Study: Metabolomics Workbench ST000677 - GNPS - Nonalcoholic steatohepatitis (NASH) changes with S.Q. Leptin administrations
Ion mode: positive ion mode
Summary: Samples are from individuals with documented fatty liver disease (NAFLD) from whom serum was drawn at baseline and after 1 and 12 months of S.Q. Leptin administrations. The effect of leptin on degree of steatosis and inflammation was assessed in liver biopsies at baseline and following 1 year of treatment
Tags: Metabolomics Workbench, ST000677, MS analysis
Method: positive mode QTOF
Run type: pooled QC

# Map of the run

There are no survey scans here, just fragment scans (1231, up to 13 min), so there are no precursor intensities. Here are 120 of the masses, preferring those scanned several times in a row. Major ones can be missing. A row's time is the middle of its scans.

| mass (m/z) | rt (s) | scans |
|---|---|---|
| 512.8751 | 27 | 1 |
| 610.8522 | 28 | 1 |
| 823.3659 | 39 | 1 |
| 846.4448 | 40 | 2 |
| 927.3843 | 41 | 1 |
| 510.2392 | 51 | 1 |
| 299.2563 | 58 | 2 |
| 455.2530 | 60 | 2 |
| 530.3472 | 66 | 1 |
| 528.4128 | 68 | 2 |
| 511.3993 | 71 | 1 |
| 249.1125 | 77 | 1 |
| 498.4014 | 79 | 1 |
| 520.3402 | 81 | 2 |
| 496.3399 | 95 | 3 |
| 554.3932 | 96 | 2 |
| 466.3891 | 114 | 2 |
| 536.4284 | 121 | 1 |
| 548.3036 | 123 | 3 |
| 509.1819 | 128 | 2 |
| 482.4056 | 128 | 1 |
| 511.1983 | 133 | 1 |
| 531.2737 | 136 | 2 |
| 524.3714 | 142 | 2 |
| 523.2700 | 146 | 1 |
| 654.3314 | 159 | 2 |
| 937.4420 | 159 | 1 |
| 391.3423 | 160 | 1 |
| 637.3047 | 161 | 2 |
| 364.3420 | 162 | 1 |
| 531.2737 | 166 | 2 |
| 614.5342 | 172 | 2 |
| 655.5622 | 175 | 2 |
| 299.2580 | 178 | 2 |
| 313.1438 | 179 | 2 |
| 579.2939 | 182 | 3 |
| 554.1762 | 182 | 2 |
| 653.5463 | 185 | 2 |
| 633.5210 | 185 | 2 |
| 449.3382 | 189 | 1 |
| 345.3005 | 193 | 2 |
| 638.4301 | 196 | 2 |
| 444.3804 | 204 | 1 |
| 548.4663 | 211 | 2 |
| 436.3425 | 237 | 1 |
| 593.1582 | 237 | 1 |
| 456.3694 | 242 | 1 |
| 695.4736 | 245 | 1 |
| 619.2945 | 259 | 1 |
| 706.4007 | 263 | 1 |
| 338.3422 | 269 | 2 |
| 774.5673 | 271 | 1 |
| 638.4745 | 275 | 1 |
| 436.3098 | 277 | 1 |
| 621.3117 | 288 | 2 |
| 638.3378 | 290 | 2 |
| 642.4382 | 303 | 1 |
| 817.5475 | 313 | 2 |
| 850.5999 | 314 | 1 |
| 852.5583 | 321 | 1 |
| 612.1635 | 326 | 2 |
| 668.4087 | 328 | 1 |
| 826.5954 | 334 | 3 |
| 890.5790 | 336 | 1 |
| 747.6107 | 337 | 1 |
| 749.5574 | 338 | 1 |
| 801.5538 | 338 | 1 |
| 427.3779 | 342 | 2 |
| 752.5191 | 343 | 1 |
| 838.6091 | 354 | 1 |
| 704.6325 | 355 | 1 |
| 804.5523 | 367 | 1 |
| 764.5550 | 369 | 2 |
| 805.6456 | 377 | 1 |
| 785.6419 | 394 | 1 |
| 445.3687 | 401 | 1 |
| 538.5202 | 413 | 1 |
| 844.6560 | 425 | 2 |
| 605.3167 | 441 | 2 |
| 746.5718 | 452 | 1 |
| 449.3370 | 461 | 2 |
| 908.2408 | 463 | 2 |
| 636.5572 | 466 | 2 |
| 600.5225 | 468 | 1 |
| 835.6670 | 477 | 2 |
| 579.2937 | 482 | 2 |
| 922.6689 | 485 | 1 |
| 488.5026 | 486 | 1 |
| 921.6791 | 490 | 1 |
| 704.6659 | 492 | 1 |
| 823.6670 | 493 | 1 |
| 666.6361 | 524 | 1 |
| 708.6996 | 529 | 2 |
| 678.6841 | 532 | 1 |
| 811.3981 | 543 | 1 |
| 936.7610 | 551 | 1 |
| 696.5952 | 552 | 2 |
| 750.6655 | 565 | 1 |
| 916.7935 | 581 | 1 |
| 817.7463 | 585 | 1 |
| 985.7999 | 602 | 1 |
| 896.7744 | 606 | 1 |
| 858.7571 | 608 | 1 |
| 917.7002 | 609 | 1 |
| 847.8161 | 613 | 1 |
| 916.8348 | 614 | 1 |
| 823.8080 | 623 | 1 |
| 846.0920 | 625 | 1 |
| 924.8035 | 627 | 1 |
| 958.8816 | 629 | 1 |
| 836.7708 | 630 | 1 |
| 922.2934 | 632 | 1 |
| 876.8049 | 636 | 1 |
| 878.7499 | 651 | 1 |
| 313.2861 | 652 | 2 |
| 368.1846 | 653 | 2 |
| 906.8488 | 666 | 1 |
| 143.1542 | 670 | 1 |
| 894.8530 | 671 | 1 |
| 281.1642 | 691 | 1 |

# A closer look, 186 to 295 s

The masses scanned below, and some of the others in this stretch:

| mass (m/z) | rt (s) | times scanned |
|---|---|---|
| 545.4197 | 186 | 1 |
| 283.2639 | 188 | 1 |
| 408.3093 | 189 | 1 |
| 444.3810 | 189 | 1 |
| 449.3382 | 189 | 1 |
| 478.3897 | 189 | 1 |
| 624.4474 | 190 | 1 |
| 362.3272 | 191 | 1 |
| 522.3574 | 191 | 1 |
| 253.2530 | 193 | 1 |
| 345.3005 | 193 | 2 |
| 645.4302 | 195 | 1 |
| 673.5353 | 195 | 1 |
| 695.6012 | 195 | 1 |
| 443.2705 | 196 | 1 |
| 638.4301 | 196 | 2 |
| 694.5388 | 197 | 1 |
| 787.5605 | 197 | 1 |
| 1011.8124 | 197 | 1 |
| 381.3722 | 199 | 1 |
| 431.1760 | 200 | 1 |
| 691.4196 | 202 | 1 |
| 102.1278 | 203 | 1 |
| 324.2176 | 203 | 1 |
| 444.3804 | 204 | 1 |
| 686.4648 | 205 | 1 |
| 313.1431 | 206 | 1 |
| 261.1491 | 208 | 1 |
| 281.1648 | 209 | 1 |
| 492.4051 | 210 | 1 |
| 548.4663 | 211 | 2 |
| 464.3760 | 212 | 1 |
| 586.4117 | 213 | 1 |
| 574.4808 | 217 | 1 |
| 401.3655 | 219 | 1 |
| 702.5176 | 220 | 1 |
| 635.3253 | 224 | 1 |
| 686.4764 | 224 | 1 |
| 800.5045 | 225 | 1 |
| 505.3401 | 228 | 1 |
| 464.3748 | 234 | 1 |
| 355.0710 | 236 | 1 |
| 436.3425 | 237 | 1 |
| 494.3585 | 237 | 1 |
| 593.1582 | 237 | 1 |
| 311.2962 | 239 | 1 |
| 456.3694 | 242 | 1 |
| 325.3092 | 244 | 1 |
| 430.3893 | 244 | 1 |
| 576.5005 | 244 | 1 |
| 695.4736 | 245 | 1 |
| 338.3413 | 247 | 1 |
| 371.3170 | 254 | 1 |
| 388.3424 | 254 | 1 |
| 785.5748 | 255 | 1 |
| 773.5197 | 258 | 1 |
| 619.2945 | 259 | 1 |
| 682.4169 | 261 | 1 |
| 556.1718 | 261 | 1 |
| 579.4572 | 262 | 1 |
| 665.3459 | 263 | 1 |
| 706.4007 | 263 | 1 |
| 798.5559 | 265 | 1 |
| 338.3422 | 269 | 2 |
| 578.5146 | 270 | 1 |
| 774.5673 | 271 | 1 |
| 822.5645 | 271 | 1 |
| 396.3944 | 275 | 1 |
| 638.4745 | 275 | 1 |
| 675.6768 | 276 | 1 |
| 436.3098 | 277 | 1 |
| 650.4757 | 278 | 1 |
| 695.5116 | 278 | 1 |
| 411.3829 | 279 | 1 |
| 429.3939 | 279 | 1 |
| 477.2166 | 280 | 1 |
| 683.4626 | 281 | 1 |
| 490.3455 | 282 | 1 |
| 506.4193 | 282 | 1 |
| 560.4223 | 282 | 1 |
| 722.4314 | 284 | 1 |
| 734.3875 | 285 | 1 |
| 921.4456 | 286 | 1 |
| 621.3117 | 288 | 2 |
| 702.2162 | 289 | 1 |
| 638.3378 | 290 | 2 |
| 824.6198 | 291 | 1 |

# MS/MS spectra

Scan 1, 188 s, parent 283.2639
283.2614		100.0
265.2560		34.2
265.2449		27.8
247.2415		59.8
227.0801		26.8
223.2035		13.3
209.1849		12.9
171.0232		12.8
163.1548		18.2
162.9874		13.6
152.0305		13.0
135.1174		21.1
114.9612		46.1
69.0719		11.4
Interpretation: Composition C18H35O2+; not identified further.

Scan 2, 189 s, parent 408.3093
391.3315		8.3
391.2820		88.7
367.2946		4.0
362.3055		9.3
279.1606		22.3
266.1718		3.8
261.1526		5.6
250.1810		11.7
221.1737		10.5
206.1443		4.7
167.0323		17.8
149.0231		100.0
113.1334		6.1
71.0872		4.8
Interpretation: Likely formula C24H38O4 ([M+NH4]+, ion C24H42NO4+).
Fragment ions: m/z 113.1334 C8H17+; m/z 149.0231 C8H5O3+; m/z 221.1737 C11H25O4+; m/z 250.1810 C15H24NO2+; m/z 279.1606 C16H23O4+; m/z 362.3055 C23H40NO2+ loss of CH2O2; m/z 391.2820 C24H39O4+ loss of NH3

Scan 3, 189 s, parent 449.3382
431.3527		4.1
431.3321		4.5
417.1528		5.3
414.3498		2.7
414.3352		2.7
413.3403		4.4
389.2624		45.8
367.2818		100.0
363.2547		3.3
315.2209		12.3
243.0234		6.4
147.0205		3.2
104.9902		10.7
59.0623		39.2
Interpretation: Composition C26H45N2O4+; not identified further. Another ion of the same compound would help confirm this.
Fragment ions: m/z 315.2209 C20H29NO2+•; m/z 367.2818 C22H39O4+ loss of C4H6N2

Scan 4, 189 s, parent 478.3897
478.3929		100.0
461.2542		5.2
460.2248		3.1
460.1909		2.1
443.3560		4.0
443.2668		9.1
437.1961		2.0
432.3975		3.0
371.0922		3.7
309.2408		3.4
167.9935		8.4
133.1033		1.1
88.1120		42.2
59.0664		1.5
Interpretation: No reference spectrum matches. Ranked ion formulas (unconfirmed): C29H52NO4+, score 0.20. Low-mass fragments fit 88.1120 C5H14N+.

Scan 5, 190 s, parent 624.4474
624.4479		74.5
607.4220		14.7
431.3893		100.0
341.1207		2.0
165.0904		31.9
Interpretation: Likely formula C35H58O8 ([M+NH4]+, ion C35H62NO8+). Class: Prenol lipids.
Fragment ions: m/z 165.0904 C10H13O2+; m/z 431.3893 C29H51O2+; m/z 607.4220 C35H59O8+ loss of NH3; m/z 624.4479 C35H62NO8+ precursor
Structure candidates for C35H58O8 [M+NH4]+, most likely first: Cc1c(C)c2c(c(C)c1OC1OC(C(=O)O)C(O)C(O)C1O)CCC(C)(CCCC(C)CCCC(C)CCCC(C)C)O2 (in silico): 0.23; other: 0.77

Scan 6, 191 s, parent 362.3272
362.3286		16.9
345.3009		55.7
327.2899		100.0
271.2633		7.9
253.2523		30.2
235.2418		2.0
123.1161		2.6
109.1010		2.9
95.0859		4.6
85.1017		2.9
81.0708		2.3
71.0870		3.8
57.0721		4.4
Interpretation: Probably MG 17:0, C20H40O4, as [M+NH4]+.
Fragment ions: m/z 95.0859 C7H11+; m/z 253.2523 C17H33O+; m/z 271.2633 C17H35O2+ loss of C3H9NO2; m/z 327.2899 C20H39O3+ loss of H2O + NH3; m/z 345.3009 C20H41O4+ loss of NH3; m/z 362.3286 C20H44NO4+ precursor

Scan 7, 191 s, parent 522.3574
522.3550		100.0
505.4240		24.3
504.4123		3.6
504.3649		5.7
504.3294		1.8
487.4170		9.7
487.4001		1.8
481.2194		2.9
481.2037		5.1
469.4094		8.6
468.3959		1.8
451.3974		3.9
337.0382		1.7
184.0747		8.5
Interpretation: Tentative composition C26H53NO7P+.

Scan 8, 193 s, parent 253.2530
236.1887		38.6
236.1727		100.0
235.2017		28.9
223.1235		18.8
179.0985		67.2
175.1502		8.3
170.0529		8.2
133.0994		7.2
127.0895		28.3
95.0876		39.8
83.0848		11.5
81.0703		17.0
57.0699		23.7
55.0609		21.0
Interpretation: Tentative composition C17H33O+. The call may need more than this one scan.

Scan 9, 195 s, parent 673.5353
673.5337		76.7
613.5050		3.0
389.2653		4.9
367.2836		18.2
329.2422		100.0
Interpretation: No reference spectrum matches. Ranked ion formulas (unconfirmed): C37H73N2O8+, score 0.13.

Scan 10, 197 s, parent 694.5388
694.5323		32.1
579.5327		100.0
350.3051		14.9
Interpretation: Composition C37H77NO8P+; not identified further. A better scan would help confirm this.

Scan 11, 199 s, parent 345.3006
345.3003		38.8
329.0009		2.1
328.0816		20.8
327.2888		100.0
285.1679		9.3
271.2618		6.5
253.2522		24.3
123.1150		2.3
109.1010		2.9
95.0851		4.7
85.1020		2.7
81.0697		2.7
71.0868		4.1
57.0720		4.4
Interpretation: Elutes with scan 6, and the two masses fit one molecule, C20H40O4, as [M+NH4]+ there and [M+H]+ here. Tentatively the lipid MG 17:0 (C20H40O4, [M+H]+).
Fragment ions: m/z 95.0851 C7H11+; m/z 253.2522 C17H33O+ loss of C3H8O3; m/z 271.2618 C17H35O2+ loss of C3H6O2; m/z 327.2888 C20H39O3+ loss of H2O; m/z 345.3003 C20H41O4+ precursor

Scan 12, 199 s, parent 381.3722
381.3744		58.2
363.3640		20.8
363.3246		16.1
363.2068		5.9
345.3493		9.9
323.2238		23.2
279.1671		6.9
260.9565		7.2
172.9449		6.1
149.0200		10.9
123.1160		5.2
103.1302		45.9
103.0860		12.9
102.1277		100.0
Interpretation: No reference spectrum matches. No formula scored well. Low-mass fragments fit 103.0860 C4H11N2O+, 102.1277 C6H16N+.

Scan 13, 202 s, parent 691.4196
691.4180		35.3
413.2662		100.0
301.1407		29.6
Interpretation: Composition C40H60NaO8+; not identified further. A better scan would help confirm this.
Fragment ions: m/z 301.1407 C16H22NaO4+; m/z 691.4180 C40H60NaO8+ precursor

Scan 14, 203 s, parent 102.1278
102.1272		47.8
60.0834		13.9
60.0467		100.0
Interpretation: Tentative composition C6H16N+.

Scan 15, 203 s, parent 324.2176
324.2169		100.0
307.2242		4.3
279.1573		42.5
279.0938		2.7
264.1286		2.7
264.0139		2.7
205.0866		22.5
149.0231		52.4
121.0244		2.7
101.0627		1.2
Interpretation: Tentative composition C18H30NO4+. The call may need more than this one scan.
Fragment ions: m/z 149.0231 C8H5O3+; m/z 279.1573 C16H23O4+ loss of C2H7N; m/z 324.2169 C18H30NO4+ precursor
Structure candidates for C18H26O4 [M+NH4]+, most likely first: Dipentyl phthalate, CCCCCOC(=O)c1ccccc1C(=O)OCCCCC: 0.28; other: 0.72

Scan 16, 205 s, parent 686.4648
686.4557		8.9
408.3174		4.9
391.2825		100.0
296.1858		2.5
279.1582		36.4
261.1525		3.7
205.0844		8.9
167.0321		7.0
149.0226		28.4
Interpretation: Tentative composition C40H64NO8+. Another ion of the same compound would help confirm this.
Fragment ions: m/z 149.0226 C8H5O3+; m/z 205.0844 C12H13O3+; m/z 279.1582 C16H23O4+; m/z 391.2825 C24H39O4+; m/z 686.4557 C40H64NO8+ precursor

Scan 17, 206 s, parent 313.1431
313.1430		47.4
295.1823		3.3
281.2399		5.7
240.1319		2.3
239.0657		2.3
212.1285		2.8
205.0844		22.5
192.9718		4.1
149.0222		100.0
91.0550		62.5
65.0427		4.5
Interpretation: Likely Benzyl butyl phthalate, CCCCOC(=O)c1ccccc1C(=O)OCc1ccccc1 or a close isomer (C19H20O4, [M+H]+). Class: Benzene and substituted derivatives.
Fragment ions: m/z 91.0550 C7H7+; m/z 149.0222 C8H5O3+; m/z 205.0844 C12H13O3+; m/z 313.1430 C19H21O4+ precursor
Structure candidates for C19H20O4 [M+H]+, most likely first: Benzyl butyl phthalate, CCCCOC(=O)c1ccccc1C(=O)OCc1ccccc1: 0.45; other: 0.55

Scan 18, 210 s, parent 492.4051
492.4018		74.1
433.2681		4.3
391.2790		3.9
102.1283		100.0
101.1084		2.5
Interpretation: Tentative composition C30H54NO4+. A better scan would help confirm this.
Fragment ions: m/z 102.1283 C6H16N+; m/z 492.4018 C30H54NO4+ precursor

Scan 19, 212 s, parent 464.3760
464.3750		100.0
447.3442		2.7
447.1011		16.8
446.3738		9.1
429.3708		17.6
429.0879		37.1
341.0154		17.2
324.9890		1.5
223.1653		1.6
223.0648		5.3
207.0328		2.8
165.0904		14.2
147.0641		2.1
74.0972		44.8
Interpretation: Tentative composition C28H50NO4+. A better scan would help confirm this.

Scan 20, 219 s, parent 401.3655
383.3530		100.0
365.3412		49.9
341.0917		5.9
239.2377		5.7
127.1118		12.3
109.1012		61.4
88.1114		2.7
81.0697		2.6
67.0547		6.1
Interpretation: Likely formula C24H48O4 ([M+H]+, ion C24H49O4+). Class: Fatty Acyls.
Fragment ions: m/z 67.0547 C5H7+; m/z 109.1012 C8H13+; m/z 127.1118 C8H15O+; m/z 239.2377 C16H31O+; m/z 365.3412 C24H45O2+ loss of 2 H2O; m/z 383.3530 C24H47O3+ loss of H2O

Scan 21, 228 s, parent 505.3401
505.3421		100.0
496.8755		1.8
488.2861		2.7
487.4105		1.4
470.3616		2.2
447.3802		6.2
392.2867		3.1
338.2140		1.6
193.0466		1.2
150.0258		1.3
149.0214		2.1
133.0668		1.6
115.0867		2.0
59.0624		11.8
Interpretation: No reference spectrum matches. No formula scored well. Low-mass fragments fit 115.0867 C5H11N2O+.

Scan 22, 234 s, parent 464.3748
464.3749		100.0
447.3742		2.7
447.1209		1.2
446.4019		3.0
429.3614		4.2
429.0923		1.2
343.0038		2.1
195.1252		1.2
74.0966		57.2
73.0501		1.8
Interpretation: Tentative composition C28H50NO4+. A better scan would help confirm this.
Fragment ions: m/z 74.0966 C4H12N+; m/z 464.3749 C28H50NO4+ precursor

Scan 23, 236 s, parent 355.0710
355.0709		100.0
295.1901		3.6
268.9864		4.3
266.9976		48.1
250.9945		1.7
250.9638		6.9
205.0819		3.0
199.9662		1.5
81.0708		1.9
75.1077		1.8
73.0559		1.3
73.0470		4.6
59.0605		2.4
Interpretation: Likely siloxane background ion.

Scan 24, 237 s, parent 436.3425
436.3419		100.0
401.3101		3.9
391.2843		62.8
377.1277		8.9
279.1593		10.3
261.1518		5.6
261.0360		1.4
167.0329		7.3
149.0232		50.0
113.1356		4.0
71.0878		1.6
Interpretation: Likely formula C26H42O4 ([M+NH4]+, ion C26H46NO4+). Class: Benzene and substituted derivatives.
Fragment ions: m/z 149.0232 C8H5O3+; m/z 167.0329 C8H7O4+; m/z 279.1593 C16H23O4+; m/z 391.2843 C24H39O4+ loss of C2H7N; m/z 436.3419 C26H46NO4+ precursor

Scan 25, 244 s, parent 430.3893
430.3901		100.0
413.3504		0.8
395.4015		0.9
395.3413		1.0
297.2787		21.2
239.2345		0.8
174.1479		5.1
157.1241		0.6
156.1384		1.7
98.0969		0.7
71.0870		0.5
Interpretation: Likely formula C25H51NO4 ([M+H]+, ion C25H52NO4+).
Fragment ions: m/z 156.1384 C9H18NO+; m/z 174.1479 C9H20NO2+; m/z 297.2787 C19H37O2+; m/z 430.3901 C25H52NO4+ precursor
Structure candidates for C25H51NO4 [M+H]+, most likely first: CCCCCCCCCCCCCCCC(=O)OC(C)CN(CC(C)O)CC(C)O (in silico): 0.17; other: 0.83

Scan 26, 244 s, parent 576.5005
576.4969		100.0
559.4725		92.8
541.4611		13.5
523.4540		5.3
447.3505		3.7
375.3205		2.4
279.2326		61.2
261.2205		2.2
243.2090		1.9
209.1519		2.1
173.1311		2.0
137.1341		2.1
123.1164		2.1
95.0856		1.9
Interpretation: Likely formula C36H62O4 ([M+NH4]+, ion C36H66NO4+).
Fragment ions: m/z 279.2326 C18H31O2+; m/z 523.4540 C36H59O2+ loss of 2 H2O + NH3; m/z 541.4611 C36H61O3+ loss of H2O + NH3; m/z 559.4725 C36H63O4+ loss of NH3; m/z 576.4969 C36H66NO4+ precursor

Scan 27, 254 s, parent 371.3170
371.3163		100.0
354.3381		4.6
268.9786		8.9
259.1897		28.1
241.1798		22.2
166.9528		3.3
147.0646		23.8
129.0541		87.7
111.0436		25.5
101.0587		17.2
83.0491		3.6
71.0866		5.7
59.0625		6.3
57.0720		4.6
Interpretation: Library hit: Di(2-ethylhexyl) adipate; C22H42O4; [M+H]+; CCCCC(CC)COC(=O)CCCCC(=O)OCC(CC)CCCC.
Fragment ions: m/z 71.0866 C5H11+; m/z 83.0491 C5H7O+; m/z 101.0587 C5H9O2+; m/z 111.0436 C6H7O2+; m/z 129.0541 C6H9O3+; m/z 147.0646 C6H11O4+; m/z 241.1798 C14H25O3+; m/z 259.1897 C14H27O4+; m/z 371.3163 C22H43O4+ precursor

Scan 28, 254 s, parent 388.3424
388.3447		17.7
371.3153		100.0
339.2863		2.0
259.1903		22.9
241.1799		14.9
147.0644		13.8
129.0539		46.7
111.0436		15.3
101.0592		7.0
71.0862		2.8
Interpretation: Comes out with scan 27, and the two masses fit one molecule, C22H42O4, as [M+H]+ there and [M+NH4]+ here. The ion is then C22H46NO4+.
Fragment ions: m/z 101.0592 C5H9O2+; m/z 111.0436 C6H7O2+; m/z 129.0539 C6H9O3+; m/z 147.0644 C6H11O4+; m/z 259.1903 C14H27O4+; m/z 371.3153 C22H43O4+ loss of NH3; m/z 388.3447 C22H46NO4+ precursor

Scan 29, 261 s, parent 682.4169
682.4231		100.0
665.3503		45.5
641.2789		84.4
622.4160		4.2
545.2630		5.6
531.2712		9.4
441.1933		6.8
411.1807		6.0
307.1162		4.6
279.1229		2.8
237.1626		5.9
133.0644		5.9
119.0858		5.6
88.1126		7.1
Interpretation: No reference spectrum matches. No formula scored well. Low-mass fragments fit 119.0858 C9H11+, 88.1126 C5H14N+.

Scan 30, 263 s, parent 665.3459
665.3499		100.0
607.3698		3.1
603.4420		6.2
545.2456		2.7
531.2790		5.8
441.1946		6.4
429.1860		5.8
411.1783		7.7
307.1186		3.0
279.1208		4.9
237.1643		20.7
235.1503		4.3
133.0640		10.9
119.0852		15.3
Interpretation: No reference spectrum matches. No formula scored well. Low-mass fragments fit 119.0852 C9H11+.

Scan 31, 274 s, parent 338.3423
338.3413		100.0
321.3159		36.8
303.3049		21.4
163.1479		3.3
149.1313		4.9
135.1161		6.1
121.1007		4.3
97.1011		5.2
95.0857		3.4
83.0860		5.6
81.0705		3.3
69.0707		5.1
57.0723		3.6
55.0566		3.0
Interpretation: Lipid FA 22:1 amide (C22H43NO, [M+H]+), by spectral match.
Fragment ions: m/z 69.0707 C5H9+; m/z 81.0705 C6H9+; m/z 83.0860 C6H11+; m/z 95.0857 C7H11+; m/z 97.1011 C7H13+; m/z 121.1007 C9H13+; m/z 135.1161 C10H15+; m/z 149.1313 C11H17+; m/z 163.1479 C12H19+; m/z 303.3049 C22H39+ loss of H2O + NH3; m/z 321.3159 C22H41O+ loss of NH3; m/z 338.3413 C22H44NO+ precursor

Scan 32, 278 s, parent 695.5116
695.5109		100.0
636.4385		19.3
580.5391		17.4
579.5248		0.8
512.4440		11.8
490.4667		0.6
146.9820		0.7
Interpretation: [M+Na]+ of SM 32:2;O2, C37H73N2O6P.
Fragment ions: m/z 636.4385 C34H64NNaO6P+ loss of C3H9N; m/z 695.5109 C37H73N2NaO6P+ precursor

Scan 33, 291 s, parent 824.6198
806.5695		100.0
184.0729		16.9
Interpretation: Tentative composition C47H87NO8P+.

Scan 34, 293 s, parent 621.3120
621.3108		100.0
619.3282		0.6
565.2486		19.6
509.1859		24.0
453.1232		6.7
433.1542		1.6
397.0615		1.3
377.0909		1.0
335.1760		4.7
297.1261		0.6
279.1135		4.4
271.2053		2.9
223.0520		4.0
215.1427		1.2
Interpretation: Likely formula C33H50O7P2 ([M+H]+, ion C33H51O7P2+). Class: Benzene and substituted derivatives.
Fragment ions: m/z 215.1427 C15H19O+; m/z 223.0520 C11H12O3P+; m/z 271.2053 C19H27O+; m/z 397.0615 C17H19O7P2+; m/z 433.1542 C19H31O7P2+; m/z 453.1232 C21H27O7P2+; m/z 509.1859 C25H35O7P2+; m/z 565.2486 C29H43O7P2+ loss of C4H8; m/z 621.3108 C33H51O7P2+ precursor

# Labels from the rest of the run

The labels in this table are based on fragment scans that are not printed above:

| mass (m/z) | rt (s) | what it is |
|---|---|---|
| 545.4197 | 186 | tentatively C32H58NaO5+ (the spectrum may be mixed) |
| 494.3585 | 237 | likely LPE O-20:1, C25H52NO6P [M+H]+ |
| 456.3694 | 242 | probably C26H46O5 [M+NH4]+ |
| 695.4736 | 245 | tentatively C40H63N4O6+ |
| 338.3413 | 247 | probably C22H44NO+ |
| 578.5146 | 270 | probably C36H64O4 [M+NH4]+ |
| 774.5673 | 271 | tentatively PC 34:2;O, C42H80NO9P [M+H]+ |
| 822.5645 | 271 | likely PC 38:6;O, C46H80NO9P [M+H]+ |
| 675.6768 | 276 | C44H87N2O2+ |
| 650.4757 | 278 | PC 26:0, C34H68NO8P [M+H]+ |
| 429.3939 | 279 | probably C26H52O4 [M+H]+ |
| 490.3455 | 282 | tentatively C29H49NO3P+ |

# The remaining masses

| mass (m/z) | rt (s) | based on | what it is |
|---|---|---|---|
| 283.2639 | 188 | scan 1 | probably C18H35O2+ |
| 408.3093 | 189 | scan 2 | probably C24H38O4 [M+NH4]+ |
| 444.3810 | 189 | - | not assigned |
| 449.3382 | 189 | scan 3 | probably C26H45N2O4+ |
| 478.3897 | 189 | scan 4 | not assigned |
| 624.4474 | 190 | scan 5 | probably C35H58O8 [M+NH4]+ |
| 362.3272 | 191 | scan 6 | likely MG 17:0, C20H40O4 [M+NH4]+ |
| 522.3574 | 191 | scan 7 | tentatively C26H53NO7P+ |
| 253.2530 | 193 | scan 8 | tentatively C17H33O+ |
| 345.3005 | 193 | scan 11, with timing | probably [M+H]+ of the molecule that gives 362.3272 (likely MG 17:0) |
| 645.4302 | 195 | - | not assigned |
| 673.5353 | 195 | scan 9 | not assigned |
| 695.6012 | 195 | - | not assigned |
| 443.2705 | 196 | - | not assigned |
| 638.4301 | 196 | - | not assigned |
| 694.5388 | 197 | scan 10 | probably C37H77NO8P+ |
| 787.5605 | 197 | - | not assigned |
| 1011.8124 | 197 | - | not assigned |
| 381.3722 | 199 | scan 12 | not assigned |
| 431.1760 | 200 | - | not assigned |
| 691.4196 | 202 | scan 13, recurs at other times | probably C40H60NaO8+ (perhaps background, or a peak's tail) |
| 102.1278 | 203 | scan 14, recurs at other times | tentatively C6H16N+ (perhaps background, or a peak's tail) |
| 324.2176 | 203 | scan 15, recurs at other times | tentatively C18H30NO4+ (perhaps background, or a peak's tail) |
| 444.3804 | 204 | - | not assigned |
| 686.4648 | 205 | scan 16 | tentatively C40H64NO8+ |
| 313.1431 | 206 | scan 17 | likely Benzyl butyl phthalate or an isomer, C19H20O4 [M+H]+, usually a lab contaminant |
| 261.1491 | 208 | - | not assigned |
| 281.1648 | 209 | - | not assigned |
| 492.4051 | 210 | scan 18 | tentatively C30H54NO4+ |
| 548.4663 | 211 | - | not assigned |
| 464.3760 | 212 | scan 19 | tentatively C28H50NO4+ |
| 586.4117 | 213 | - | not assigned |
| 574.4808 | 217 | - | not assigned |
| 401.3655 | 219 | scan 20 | probably C24H48O4 [M+H]+ |
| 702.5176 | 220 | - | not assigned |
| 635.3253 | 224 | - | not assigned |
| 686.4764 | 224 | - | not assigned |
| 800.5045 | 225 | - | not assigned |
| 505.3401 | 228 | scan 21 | not assigned |
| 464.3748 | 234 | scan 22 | tentatively C28H50NO4+ |
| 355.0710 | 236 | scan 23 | probably a siloxane background ion |
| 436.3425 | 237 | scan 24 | probably C26H42O4 [M+NH4]+ |
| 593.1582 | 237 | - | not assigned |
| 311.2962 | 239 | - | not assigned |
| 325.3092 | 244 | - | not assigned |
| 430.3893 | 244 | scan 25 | probably C25H51NO4 [M+H]+ |
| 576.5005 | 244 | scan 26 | probably C36H62O4 [M+NH4]+ |
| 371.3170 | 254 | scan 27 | putatively Di(2-ethylhexyl) adipate, C22H42O4 [M+H]+, usually a lab contaminant |
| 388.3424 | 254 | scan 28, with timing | probably [M+NH4]+ of the molecule that gives 371.3170 (putatively Di(2-ethylhexyl) adipate), usually a lab contaminant |
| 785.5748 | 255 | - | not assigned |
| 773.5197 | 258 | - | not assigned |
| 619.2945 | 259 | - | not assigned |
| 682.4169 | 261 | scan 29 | not assigned |
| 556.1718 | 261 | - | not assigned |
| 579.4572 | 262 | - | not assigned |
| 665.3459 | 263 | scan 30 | not assigned |
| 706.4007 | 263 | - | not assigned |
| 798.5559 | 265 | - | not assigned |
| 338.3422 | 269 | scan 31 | putatively FA 22:1 amide, C22H43NO [M+H]+, usually a lab contaminant |
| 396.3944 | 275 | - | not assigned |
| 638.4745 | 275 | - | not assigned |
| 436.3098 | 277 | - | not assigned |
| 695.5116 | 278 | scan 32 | SM 32:2;O2, C37H73N2O6P [M+Na]+ |
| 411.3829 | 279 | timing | probably [M+H-H2O]+ of the molecule that gives 429.3939 (C26H52O4) |
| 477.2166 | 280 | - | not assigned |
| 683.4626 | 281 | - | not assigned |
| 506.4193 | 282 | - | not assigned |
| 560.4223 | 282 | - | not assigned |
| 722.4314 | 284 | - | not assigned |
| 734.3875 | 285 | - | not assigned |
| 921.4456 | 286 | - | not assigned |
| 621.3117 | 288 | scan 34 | probably C33H50O7P2 [M+H]+ |
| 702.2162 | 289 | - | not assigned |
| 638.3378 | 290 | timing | probably [M+NH4]+ of the molecule that gives 621.3117 (C33H50O7P2) |
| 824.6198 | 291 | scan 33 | tentatively C47H87NO8P+ |

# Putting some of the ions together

- At 191 s, 2 masses probably come from one molecule, likely MG 17:0 (C20H40O4): 362.3272 [M+NH4]+ and 345.3005 [M+H]+.
- At 254 s, 2 masses probably come from one molecule, putatively Di(2-ethylhexyl) adipate (C22H42O4), usually a lab contaminant: 371.3170 [M+H]+ and 388.3424 [M+NH4]+.
- At 279 s, 2 masses probably come from one molecule, C26H52O4: 429.3939 [M+H]+ and 411.3829 [M+H-H2O]+.
- At 288 s, 2 masses probably come from one molecule, C33H50O7P2: 621.3117 [M+H]+ and 638.3378 [M+NH4]+.